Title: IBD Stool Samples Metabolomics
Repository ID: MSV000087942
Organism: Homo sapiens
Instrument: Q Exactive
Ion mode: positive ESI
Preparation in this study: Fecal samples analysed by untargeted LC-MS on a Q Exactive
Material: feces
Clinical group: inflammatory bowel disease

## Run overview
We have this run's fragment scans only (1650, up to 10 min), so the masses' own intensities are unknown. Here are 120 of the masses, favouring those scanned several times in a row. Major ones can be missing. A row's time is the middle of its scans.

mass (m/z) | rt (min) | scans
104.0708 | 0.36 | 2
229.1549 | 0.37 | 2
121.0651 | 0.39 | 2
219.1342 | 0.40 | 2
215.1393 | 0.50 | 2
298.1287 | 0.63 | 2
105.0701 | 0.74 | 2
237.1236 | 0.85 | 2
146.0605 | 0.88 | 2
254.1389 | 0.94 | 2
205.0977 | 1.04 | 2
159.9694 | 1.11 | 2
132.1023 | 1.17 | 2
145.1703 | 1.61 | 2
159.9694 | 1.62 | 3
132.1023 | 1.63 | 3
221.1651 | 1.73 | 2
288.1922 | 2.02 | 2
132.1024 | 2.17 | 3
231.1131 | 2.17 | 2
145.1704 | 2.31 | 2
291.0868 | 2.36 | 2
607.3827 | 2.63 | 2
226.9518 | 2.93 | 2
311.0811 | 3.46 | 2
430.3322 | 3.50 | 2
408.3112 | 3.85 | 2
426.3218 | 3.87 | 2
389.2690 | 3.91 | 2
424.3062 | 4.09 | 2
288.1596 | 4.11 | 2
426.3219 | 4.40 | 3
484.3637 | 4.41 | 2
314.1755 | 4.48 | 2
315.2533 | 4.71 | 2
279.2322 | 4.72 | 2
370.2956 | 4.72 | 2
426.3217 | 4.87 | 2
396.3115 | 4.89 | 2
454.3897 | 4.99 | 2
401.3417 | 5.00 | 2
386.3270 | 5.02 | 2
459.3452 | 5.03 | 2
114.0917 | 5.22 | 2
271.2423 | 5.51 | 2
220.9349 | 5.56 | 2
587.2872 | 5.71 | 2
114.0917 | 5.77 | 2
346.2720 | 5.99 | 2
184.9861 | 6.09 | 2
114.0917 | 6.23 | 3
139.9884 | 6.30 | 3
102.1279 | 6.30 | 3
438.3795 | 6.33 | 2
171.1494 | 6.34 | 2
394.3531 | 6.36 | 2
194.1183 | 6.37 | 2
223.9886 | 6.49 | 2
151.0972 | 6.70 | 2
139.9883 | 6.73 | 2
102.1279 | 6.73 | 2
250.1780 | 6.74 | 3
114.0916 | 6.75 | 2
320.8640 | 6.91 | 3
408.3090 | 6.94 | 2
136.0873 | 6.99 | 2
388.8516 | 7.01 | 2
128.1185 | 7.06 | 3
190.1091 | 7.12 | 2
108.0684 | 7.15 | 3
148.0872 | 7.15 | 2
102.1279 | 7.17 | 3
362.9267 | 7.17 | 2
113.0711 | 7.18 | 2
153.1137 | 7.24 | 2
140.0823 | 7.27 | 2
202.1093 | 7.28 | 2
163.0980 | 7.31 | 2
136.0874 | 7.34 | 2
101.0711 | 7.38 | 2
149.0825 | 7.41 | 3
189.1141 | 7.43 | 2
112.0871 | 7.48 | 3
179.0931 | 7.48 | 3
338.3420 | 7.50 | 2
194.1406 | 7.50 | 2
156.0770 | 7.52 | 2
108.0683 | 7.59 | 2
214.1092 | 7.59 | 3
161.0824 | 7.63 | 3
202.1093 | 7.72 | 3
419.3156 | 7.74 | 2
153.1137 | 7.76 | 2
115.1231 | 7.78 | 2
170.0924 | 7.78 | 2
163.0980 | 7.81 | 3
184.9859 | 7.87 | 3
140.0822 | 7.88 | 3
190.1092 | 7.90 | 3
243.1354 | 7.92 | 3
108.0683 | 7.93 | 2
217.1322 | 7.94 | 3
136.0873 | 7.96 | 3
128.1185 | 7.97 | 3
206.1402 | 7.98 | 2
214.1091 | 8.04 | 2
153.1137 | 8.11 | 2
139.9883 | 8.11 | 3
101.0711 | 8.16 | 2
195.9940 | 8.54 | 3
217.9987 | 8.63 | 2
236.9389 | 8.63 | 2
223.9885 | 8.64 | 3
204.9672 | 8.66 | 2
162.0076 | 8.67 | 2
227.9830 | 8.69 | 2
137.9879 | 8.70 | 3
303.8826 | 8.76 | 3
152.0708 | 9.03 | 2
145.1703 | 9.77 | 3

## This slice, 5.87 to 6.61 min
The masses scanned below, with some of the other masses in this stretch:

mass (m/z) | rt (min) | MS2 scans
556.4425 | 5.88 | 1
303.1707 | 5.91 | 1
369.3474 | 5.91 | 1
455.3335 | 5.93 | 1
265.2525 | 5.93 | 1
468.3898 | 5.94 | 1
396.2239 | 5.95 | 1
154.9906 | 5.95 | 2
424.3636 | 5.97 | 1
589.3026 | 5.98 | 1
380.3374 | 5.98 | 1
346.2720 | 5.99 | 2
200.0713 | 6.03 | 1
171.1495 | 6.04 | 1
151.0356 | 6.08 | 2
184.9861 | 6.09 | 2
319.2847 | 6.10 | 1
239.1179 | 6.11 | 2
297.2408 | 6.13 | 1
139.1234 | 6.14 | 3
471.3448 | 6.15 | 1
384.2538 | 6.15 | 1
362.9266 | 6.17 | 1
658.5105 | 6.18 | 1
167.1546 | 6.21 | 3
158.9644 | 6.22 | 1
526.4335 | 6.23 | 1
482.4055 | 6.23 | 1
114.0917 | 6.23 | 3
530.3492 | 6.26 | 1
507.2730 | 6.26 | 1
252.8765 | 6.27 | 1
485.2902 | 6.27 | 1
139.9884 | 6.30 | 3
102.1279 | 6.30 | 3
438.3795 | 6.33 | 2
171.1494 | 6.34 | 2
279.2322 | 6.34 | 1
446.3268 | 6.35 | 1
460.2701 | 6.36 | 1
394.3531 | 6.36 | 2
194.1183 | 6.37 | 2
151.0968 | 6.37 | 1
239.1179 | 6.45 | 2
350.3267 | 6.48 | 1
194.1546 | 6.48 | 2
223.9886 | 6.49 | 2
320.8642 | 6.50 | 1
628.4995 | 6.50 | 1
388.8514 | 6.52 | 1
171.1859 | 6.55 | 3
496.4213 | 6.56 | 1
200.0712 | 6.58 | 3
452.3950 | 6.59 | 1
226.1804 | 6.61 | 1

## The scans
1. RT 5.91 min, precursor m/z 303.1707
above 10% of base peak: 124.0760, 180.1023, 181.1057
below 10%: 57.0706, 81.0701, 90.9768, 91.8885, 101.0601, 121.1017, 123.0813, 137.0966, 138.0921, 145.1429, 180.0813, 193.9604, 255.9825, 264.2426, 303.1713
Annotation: Ion formula probably C17H23N2O3+. Confidence 0.53.
Peak assignments: 124.0760 = C7H10NO+; 180.1023 = C10H14NO2+; 303.1713 = C17H23N2O3+ (precursor)

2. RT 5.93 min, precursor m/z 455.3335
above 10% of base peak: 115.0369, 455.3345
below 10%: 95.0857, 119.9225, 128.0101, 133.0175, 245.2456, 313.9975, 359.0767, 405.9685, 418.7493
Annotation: Likely formula C24H48O6 ([M+Na]+, ion C24H48NaO6+). A better scan would help confirm this. Confidence 0.91.
Peak assignments: 95.0857 = C7H11+; 115.0369 = C3H8NaO3+; 455.3345 = C24H48NaO6+ (precursor)

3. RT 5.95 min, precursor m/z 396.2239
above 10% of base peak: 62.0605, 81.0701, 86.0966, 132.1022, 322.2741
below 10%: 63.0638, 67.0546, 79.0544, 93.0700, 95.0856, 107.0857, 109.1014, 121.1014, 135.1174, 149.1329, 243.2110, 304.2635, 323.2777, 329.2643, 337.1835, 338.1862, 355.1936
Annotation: By mass alone: 132.1022 C6H14NO2+, 95.0856 C7H11+, 86.0966 C5H12N+, 81.0701 C6H9+, 62.0605 C2H8NO+. Formula candidates: C17H34NO9+, score 0.28. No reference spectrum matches.

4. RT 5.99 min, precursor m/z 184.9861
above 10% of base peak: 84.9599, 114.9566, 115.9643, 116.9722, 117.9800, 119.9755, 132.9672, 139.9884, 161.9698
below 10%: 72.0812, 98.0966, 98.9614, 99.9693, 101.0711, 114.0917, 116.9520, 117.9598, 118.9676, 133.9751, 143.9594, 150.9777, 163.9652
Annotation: Reads as inorganic or metal-containing ion. A better scan would help confirm this. Confidence 0.78.

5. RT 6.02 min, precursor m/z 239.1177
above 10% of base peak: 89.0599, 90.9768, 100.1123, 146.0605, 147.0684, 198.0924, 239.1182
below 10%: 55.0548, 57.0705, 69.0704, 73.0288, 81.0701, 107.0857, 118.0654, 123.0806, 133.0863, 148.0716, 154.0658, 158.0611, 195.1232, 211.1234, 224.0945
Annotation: Ion formula probably C15H15N2O+. The call may need more than this one scan. Confidence 0.84.
Peak assignments: 55.0548 = C4H7+; 57.0705 = C4H9+; 69.0704 = C5H9+; 81.0701 = C6H9+; 107.0857 = C8H11+; 118.0654 = C8H8N+; 123.0806 = C8H11O+; 146.0605 = C9H8NO+ (loss of C6H7N); 147.0684 = C9H9NO+•; 154.0658 = C11H8N+ (loss of C4H7NO); 158.0611 = C10H8NO+ (loss of C5H7N); 198.0924 = C13H12NO+ (loss of C2H3N); 211.1234 = C14H15N2+ (loss of CO); 224.0945 = C14H12N2O+•; 239.1182 = C15H15N2O+ (precursor)

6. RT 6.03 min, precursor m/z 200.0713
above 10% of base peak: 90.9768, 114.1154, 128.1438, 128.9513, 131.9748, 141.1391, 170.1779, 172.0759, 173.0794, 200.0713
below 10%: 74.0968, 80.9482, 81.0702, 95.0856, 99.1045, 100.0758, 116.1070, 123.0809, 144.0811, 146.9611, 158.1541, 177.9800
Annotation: Precursor loses CO to 172.0759. By mass alone: 144.0811 C10H10N+, 123.0809 C8H11O+. Formula: undetermined. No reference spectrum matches.

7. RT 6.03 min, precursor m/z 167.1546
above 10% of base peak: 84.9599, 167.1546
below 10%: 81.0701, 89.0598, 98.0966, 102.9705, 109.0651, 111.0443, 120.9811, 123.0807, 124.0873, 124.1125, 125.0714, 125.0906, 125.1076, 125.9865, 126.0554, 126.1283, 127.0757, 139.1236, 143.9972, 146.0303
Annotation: Ion formula probably C10H19N2+. The call may need more than this one scan.

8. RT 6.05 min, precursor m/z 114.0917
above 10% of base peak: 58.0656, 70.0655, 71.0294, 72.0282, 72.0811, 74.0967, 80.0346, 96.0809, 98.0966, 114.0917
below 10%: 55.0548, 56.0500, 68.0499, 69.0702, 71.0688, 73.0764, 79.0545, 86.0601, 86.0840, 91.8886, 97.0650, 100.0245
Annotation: Ion formula C6H12NO+; adduct and structure open. Confidence 1.00.
Peak assignments: 55.0548 = C4H7+ (loss of C2H5NO); 56.0500 = C3H6N+ (loss of C3H6O); 58.0656 = C3H8N+ (loss of C3H4O); 69.0702 = C5H9+ (loss of CH3NO); 70.0655 = C4H8N+ (loss of C2H4O); 72.0811 = C4H10N+ (loss of C2H2O); 79.0545 = C6H7+ (loss of H2O + NH3); 86.0601 = C4H8NO+ (loss of C2H4); 96.0809 = C6H10N+ (loss of H2O); 97.0650 = C6H9O+ (loss of NH3); 114.0917 = C6H12NO+ (precursor)

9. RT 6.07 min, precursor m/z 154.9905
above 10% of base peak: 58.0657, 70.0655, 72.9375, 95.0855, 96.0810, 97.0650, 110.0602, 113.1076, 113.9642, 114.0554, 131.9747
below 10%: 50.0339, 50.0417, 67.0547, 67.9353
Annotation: Formula: undetermined. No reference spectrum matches.

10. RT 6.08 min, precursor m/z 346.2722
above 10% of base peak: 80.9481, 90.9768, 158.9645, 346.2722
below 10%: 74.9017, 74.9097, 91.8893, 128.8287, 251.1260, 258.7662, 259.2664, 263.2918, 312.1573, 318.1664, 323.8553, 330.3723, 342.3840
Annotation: Ion formula C20H37NNaO2+; adduct and structure open. This ion alone may not settle the call.

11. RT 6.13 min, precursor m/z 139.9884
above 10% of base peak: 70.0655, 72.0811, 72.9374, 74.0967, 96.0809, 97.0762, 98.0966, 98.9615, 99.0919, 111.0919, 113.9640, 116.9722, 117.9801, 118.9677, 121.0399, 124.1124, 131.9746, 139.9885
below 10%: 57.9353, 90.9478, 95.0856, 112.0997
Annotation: Reads as inorganic or metal-containing ion. A better scan would help confirm this. Confidence 0.78.

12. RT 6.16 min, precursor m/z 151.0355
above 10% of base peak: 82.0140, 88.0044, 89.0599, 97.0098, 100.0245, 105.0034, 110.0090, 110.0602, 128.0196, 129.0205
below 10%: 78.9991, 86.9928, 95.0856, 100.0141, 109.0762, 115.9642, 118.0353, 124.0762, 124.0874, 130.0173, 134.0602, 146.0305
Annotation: Likely magnesium adduct ion: MgC5H7N2O2+. A better scan would help confirm this. Confidence 0.80.

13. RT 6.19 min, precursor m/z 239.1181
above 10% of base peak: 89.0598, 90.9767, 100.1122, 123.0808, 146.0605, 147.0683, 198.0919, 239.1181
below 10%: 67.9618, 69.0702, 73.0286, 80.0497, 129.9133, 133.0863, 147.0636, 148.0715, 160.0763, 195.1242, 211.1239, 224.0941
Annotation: Ion formula probably C15H15N2O+. The call may need more than this one scan.

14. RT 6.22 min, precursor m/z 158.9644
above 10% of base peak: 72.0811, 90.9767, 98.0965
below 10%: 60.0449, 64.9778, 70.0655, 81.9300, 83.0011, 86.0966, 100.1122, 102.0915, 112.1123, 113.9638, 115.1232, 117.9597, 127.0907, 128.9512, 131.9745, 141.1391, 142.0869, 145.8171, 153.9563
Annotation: Formula: undetermined. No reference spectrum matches.

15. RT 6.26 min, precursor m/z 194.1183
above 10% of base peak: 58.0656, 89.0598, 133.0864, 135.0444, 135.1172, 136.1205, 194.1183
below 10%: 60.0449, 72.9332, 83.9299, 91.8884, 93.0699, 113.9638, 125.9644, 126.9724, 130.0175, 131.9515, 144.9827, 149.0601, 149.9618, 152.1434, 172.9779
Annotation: Ion formula probably C11H16NO2+. Confidence 0.80.
Peak assignments: 58.0656 = C3H8N+; 60.0449 = C2H6NO+; 93.0699 = C7H9+; 135.0444 = C8H7O2+ (loss of C3H9N); 135.1172 = C10H15+ (loss of CHNO2); 149.0601 = C9H9O2+ (loss of C2H7N); 194.1183 = C11H16NO2+ (precursor)

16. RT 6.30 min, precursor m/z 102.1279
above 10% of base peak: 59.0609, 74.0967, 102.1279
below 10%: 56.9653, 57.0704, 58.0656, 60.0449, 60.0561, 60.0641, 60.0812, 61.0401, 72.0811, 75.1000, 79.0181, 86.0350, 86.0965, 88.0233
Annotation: Ion formula C6H16N+; adduct and structure open.

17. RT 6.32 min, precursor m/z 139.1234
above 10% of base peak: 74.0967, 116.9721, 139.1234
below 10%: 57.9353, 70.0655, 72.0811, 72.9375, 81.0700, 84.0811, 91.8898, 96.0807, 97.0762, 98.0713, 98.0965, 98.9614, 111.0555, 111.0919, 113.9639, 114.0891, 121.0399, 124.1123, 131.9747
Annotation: Ion formula probably C8H15N2+. A better scan would help confirm this. Confidence 0.86.
Peak assignments: 70.0655 = C4H8N+ (loss of C4H7N); 72.0811 = C4H10N+ (loss of C4H5N); 74.0967 = C4H12N+ (loss of C4H3N); 81.0700 = C6H9+ (loss of C2H6N2); 84.0811 = C5H10N+ (loss of C3H5N); 96.0807 = C6H10N+ (loss of C2H5N); 97.0762 = C5H9N2+ (loss of C3H6); 98.0965 = C6H12N+ (loss of C2H3N); 111.0919 = C6H11N2+ (loss of C2H4); 139.1234 = C8H15N2+ (precursor)

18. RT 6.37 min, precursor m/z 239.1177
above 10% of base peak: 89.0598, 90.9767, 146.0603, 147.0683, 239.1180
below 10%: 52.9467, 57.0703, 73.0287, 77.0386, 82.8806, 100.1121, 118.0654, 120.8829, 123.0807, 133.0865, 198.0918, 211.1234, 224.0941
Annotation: Ion formula probably C15H15N2O+. The call may need more than this one scan. Confidence 0.82.
Peak assignments: 57.0703 = C4H9+; 77.0386 = C6H5+; 118.0654 = C8H8N+; 123.0807 = C8H11O+; 146.0603 = C9H8NO+ (loss of C6H7N); 147.0683 = C9H9NO+•; 198.0918 = C13H12NO+ (loss of C2H3N); 211.1234 = C14H15N2+ (loss of CO); 239.1180 = C15H15N2O+ (precursor)

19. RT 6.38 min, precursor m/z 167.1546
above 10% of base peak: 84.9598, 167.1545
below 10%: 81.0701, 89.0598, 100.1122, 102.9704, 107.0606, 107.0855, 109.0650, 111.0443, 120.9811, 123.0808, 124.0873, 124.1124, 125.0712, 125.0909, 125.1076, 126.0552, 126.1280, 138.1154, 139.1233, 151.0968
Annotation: Ion formula probably C10H19N2+. The call may need more than this one scan.

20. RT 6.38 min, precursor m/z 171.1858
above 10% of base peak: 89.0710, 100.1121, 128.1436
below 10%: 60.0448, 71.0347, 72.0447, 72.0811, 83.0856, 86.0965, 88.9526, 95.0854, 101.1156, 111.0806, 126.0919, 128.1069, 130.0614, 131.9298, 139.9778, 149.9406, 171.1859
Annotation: Likely formula C10H22N2 ([M+H]+, ion C10H23N2+). Confidence 0.90.
Peak assignments: 72.0811 = C4H10N+ (loss of C6H13N); 83.0856 = C6H11+ (loss of C4H12N2); 86.0965 = C5H12N+ (loss of C5H11N); 100.1121 = C6H14N+ (loss of C4H9N); 128.1436 = C8H18N+ (loss of C2H5N); 171.1859 = C10H23N2+ (precursor)

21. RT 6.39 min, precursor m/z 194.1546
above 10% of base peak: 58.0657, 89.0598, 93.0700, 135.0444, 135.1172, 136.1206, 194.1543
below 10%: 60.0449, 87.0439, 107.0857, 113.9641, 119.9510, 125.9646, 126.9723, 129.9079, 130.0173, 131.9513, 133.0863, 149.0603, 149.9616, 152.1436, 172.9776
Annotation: Ion formula probably C12H20NO+. The call may need more than this one scan. Confidence 0.73.
Peak assignments: 58.0657 = C3H8N+; 60.0449 = C2H6NO+; 93.0700 = C7H9+; 107.0857 = C8H11+ (loss of C4H9NO); 135.1172 = C10H15+ (loss of C2H5NO); 152.1436 = C10H18N+ (loss of C2H2O); 194.1543 = C12H20NO+ (precursor)

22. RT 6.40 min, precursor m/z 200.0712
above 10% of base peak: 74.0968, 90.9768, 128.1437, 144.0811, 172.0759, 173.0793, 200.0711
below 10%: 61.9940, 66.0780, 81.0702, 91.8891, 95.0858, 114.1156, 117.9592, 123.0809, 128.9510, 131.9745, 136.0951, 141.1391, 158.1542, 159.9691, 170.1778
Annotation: Precursor loses CO to 172.0759. By mass alone: 144.0811 C10H10N+, 123.0809 C8H11O+. Formula: undetermined. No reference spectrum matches.

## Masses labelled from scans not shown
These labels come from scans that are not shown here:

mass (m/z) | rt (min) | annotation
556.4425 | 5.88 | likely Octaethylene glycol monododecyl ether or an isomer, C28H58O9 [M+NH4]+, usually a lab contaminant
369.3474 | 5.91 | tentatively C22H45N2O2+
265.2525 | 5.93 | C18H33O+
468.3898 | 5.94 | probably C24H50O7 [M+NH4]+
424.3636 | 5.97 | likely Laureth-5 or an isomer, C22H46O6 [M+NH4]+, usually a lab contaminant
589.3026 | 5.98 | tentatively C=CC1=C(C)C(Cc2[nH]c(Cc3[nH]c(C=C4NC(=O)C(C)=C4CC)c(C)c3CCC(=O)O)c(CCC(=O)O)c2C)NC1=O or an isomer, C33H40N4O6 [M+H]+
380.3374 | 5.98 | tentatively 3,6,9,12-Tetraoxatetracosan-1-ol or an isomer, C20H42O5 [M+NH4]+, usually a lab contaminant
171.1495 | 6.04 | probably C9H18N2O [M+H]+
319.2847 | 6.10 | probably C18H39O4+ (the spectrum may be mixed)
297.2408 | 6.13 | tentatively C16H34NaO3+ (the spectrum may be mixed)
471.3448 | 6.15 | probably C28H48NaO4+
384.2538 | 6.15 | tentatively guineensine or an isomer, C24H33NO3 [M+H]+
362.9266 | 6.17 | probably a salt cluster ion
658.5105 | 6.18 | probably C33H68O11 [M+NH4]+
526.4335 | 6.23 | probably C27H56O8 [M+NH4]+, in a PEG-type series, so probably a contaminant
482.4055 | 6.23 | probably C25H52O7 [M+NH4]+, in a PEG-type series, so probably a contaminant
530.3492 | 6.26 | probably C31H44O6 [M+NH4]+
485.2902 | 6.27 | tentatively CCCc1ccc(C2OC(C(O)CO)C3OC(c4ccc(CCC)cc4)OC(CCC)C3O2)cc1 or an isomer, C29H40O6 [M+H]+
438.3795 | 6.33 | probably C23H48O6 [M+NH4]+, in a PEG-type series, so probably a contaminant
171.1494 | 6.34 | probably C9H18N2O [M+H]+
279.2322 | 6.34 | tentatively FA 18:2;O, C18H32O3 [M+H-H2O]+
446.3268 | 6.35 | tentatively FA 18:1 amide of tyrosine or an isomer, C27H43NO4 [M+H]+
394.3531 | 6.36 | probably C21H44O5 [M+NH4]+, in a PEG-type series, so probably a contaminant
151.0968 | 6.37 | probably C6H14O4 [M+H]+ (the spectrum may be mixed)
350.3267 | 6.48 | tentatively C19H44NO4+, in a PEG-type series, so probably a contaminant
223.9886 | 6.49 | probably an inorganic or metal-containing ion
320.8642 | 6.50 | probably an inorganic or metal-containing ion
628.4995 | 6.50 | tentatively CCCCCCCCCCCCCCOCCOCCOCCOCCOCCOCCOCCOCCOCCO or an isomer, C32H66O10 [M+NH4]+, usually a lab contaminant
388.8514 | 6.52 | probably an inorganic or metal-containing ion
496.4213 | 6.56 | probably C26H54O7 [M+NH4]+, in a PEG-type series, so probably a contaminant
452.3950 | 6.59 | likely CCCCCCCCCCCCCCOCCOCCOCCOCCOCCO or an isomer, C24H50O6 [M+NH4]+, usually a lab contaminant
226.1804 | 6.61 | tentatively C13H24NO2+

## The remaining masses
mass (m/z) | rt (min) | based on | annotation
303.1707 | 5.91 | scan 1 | tentatively C17H23N2O3+
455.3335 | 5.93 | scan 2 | probably C24H48O6 [M+Na]+
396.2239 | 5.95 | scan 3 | no label
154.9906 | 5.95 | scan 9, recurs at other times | no label (perhaps background, or a peak's tail)
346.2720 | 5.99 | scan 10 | probably C20H37NNaO2+
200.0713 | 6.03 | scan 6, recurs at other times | no label (perhaps background, or a peak's tail)
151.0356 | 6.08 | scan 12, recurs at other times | probably a magnesium adduct ion (perhaps background, or a peak's tail)
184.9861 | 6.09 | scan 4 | probably an inorganic or metal-containing ion
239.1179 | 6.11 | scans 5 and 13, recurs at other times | tentatively C15H15N2O+ (perhaps background, or a peak's tail)
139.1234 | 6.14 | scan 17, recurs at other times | tentatively C8H15N2+ (perhaps background, or a peak's tail)
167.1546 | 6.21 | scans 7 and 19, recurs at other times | tentatively C10H19N2+ (perhaps background, or a peak's tail)
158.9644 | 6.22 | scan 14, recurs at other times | no label (perhaps background, or a peak's tail)
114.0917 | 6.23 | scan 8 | C6H12NO+
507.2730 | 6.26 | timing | probably [M+Na]+ of the molecule that gives 485.2902 (C29H40O6)
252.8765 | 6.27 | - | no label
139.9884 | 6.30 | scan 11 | probably an inorganic or metal-containing ion
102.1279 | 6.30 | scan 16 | probably C6H16N+
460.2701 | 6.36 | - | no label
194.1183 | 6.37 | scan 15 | tentatively C11H16NO2+
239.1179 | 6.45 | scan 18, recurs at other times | tentatively C15H15N2O+ (perhaps background, or a peak's tail)
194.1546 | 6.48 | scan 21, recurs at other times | tentatively C12H20NO+ (perhaps background, or a peak's tail)
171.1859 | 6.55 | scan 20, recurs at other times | probably C10H22N2 [M+H]+ (perhaps background, or a peak's tail)
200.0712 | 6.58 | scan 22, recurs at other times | no label (perhaps background, or a peak's tail)

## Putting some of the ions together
- At 6.27 min, 2 masses probably come from one molecule, tentatively CCCc1ccc(C2OC(C(O)CO)C3OC(c4ccc(CCC)cc4)OC(CCC)C3O2)cc1 or an isomer (C29H40O6): 485.2902 [M+H]+ and 507.2730 [M+Na]+.